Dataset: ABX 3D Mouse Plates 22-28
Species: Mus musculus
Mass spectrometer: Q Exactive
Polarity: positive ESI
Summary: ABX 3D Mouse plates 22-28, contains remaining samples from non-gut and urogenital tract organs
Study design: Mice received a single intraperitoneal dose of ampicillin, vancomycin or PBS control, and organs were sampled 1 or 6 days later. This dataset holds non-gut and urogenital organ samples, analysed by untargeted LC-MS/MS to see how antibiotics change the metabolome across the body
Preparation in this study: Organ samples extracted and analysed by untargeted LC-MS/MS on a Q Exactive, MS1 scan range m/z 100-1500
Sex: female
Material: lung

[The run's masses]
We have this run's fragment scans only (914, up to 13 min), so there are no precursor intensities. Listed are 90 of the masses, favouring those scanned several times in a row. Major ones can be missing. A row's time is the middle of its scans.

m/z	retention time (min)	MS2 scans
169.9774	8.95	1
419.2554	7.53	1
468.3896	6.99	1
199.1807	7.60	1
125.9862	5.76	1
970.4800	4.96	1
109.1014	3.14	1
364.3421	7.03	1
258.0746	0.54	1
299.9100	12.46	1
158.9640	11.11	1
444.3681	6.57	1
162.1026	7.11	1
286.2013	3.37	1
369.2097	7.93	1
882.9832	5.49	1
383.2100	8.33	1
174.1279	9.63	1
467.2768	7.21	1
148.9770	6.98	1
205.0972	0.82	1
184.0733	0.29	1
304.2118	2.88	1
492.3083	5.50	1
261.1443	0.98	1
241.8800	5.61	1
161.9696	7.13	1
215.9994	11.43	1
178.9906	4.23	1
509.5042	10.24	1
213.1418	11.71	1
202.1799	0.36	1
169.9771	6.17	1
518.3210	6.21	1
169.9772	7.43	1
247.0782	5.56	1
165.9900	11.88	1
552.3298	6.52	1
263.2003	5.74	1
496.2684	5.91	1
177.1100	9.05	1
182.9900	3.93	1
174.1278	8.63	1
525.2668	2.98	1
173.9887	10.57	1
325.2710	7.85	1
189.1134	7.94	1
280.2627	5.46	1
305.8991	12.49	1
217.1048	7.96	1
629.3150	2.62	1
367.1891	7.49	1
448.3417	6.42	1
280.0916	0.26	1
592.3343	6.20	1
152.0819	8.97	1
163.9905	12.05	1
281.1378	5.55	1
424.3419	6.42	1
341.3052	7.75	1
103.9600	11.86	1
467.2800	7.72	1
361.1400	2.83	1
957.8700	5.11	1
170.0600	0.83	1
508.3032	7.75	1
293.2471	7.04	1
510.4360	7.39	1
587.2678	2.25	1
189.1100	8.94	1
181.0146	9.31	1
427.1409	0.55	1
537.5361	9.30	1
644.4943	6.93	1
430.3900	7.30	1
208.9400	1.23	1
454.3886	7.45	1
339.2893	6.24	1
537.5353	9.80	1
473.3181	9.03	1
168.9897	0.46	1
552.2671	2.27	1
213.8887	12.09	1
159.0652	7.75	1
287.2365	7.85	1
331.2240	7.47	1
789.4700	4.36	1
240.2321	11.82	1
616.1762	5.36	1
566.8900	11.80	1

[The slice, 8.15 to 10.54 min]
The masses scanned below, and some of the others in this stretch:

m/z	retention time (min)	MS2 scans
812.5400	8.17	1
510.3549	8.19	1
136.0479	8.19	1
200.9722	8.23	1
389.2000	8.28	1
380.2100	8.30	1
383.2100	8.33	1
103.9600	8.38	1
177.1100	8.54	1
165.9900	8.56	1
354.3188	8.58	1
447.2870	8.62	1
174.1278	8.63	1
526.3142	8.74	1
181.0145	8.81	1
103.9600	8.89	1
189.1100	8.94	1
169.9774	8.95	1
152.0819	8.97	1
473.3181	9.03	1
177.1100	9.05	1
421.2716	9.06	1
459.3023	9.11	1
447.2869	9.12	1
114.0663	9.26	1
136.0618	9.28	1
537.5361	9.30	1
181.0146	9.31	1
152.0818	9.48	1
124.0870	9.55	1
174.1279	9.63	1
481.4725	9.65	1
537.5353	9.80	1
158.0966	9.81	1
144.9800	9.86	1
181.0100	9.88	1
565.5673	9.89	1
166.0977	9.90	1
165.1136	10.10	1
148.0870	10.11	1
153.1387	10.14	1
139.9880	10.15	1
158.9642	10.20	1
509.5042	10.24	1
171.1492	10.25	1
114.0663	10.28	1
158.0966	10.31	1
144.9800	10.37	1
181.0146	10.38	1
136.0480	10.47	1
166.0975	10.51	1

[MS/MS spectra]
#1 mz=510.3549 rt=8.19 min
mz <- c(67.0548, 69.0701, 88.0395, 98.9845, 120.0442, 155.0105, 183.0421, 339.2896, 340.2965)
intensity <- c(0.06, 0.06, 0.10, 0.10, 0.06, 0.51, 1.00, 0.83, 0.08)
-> Probably LPA 22:1, C25H49O7P, as [M+NH4]+.
Peaks: m/z 339.2896 C21H39O3+; m/z 183.0421 C5H12O5P+; m/z 155.0105 C3H8O5P+; m/z 98.9845 H4O4P+; m/z 69.0701 C5H9+; m/z 67.0548 C5H7+

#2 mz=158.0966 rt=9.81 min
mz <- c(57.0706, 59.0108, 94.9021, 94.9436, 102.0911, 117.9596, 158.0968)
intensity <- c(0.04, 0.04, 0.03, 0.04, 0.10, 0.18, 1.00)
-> Likely inorganic or metal-containing ion. This scan alone may not settle the call.

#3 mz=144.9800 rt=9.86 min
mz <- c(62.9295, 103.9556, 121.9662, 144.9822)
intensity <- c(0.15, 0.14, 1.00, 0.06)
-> Likely inorganic or metal-containing ion. This scan alone may not settle the call.

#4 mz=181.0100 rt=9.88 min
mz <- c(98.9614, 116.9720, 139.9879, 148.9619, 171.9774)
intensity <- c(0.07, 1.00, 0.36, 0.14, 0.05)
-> Likely inorganic or metal-containing ion.

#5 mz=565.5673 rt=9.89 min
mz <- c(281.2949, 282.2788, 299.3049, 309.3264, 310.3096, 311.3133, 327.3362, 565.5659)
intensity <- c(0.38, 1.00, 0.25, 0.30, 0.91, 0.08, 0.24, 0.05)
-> Likely N-[2-(hexadecanoylamino)ethyl]octadecanamide, CCCCCCCCCCCCCCCCCC(=O)NCCNC(=O)CCCCCCCCCCCCCCC or a close isomer (C36H72N2O2, [M+H]+).
Peaks: m/z 565.5659 C36H73N2O2+ (precursor); m/z 327.3362 C20H43N2O+; m/z 310.3096 C20H40NO+; m/z 309.3264 C20H41N2+; m/z 299.3049 C18H39N2O+; m/z 282.2788 C18H36NO+; m/z 281.2949 C18H37N2+

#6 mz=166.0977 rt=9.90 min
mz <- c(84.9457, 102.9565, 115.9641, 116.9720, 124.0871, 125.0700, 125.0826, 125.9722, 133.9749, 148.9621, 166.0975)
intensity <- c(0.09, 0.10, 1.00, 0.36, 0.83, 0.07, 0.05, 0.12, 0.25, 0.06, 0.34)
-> Ion formula probably C8H12N3O+. This scan alone may not settle the call. Much of the strong signal is not assigned to this ion.

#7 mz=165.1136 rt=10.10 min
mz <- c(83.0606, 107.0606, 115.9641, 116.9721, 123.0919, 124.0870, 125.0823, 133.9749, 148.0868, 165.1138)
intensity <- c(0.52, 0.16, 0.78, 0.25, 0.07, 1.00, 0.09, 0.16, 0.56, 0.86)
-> Ion formula probably C8H13N4+.
Peaks: m/z 165.1138 C8H13N4+ (precursor); m/z 148.0868 C8H10N3+ (NH3 lost); m/z 125.0823 C5H9N4+ (C3H4 lost); m/z 124.0870 C6H10N3+ (C2H3N lost); m/z 123.0919 C7H11N2+ (CH2N2 lost); m/z 107.0606 C6H7N2+ (C2H6N2 lost); m/z 83.0606 C4H7N2+ (C4H6N2 lost)

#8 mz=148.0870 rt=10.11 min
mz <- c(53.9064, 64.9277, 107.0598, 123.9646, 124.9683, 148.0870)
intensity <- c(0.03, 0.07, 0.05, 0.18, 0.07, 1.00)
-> Ion formula probably C8H10N3+. This scan alone may not settle the call.

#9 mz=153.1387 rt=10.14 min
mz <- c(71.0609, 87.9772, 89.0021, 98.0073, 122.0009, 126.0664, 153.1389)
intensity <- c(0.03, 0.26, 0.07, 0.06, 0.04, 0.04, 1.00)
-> Ion formula probably C9H17N2+. Another ion of the same compound would help confirm this.

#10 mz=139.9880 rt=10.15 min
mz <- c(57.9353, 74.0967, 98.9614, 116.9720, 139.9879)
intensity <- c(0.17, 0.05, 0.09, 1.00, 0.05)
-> Likely inorganic or metal-containing ion.

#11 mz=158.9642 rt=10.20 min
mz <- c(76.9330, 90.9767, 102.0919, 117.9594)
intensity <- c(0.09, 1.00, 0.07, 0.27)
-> Likely salt cluster ion.

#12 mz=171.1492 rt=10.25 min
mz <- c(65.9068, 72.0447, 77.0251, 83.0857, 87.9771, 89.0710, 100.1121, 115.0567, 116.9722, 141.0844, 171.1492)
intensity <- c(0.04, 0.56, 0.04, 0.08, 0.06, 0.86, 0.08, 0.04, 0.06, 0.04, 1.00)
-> Ion C9H19N2O+, likely [M+H]+ of C9H18N2O; structure open.
Peaks: m/z 171.1492 C9H19N2O+ (precursor); m/z 100.1121 C6H14N+ (C3H5NO lost); m/z 89.0710 C3H9N2O+ (C6H10 lost); m/z 83.0857 C6H11+ (C3H8N2O lost); m/z 72.0447 C3H6NO+ (C6H13N lost)
Possible structures for C9H18N2O [M+H]+ (probability): 3-Cyclohexyl-1,1-dimethylurea, CN(C)C(=O)NC1CCCCC1 0.19; something else 0.81

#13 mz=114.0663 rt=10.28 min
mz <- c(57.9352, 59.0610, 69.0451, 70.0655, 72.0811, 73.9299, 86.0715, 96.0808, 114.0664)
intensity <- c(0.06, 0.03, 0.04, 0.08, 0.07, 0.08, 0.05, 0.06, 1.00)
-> Ion C4H8N3O+, likely [M+H]+ of C4H7N3O; structure open.

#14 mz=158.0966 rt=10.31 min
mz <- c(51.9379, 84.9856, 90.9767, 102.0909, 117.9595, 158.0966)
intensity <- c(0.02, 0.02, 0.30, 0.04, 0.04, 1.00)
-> Likely inorganic or metal-containing ion. This scan alone may not settle the call.

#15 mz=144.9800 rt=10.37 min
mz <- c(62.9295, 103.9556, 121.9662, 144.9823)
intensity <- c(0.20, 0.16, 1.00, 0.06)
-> Likely inorganic or metal-containing ion. This scan alone may not settle the call.

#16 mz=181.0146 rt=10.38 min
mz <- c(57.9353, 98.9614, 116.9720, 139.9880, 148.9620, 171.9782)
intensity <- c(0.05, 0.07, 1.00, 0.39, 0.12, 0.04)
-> Likely inorganic or metal-containing ion.

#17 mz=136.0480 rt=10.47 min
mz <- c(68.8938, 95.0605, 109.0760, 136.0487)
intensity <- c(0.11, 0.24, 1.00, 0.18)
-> Composition C4H7N3NaO+; not identified further. Another ion of the same compound would help confirm this.

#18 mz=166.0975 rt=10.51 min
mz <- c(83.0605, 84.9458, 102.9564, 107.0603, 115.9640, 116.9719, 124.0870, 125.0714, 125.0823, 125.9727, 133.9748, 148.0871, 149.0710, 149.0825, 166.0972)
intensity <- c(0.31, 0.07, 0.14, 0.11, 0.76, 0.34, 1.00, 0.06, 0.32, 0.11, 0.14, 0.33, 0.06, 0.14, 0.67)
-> Ion C8H12N3O+, likely [M+H]+ of C8H11N3O; structure open.

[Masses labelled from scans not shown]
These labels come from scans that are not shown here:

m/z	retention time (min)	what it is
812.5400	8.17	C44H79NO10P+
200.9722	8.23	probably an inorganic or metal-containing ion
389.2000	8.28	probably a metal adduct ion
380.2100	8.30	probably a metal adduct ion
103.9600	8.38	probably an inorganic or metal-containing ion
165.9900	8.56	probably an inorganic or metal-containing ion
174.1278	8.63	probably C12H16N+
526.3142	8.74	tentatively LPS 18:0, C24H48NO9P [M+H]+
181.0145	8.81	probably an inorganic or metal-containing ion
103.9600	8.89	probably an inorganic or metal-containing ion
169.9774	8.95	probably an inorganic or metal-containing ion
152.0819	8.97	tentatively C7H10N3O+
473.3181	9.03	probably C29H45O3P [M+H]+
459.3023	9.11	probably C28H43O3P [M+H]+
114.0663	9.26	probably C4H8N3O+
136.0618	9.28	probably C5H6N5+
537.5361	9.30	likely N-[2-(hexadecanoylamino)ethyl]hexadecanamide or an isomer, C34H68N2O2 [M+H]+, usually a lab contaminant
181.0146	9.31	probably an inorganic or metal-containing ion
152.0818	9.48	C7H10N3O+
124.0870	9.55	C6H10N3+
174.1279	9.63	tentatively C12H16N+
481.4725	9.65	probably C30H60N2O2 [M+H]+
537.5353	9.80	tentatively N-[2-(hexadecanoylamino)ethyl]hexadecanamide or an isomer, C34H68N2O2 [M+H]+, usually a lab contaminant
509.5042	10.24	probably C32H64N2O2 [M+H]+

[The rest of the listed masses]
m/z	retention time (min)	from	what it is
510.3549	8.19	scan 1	likely LPA 22:1, C25H49O7P [M+NH4]+
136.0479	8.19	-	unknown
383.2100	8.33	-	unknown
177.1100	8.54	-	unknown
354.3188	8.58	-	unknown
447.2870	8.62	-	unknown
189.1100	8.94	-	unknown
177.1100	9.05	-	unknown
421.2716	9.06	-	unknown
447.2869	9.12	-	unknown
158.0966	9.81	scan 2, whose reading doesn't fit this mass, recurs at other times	unknown (perhaps background, or a peak's tail)
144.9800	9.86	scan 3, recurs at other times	probably an inorganic or metal-containing ion (perhaps background, or a peak's tail)
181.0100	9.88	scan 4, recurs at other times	probably an inorganic or metal-containing ion (perhaps background, or a peak's tail)
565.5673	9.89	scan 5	likely N-[2-(hexadecanoylamino)ethyl]octadecanamide or an isomer, C36H72N2O2 [M+H]+, usually a lab contaminant
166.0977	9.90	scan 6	tentatively C8H12N3O+ (the spectrum may be mixed)
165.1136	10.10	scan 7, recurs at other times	tentatively C8H13N4+ (perhaps background, or a peak's tail)
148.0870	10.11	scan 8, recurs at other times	tentatively C8H10N3+ (perhaps background, or a peak's tail)
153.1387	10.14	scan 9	tentatively C9H17N2+
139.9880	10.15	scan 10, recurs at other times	probably an inorganic or metal-containing ion (perhaps background, or a peak's tail)
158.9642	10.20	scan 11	probably a salt cluster ion
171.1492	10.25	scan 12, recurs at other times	probably C9H18N2O [M+H]+ (perhaps background, or a peak's tail)
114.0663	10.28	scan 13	probably C4H7N3O [M+H]+
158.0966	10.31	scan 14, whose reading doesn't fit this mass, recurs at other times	unknown (perhaps background, or a peak's tail)
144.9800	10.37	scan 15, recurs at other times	probably an inorganic or metal-containing ion (perhaps background, or a peak's tail)
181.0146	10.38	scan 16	probably an inorganic or metal-containing ion
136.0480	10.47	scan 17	probably C4H7N3NaO+
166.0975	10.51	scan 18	probably C8H11N3O [M+H]+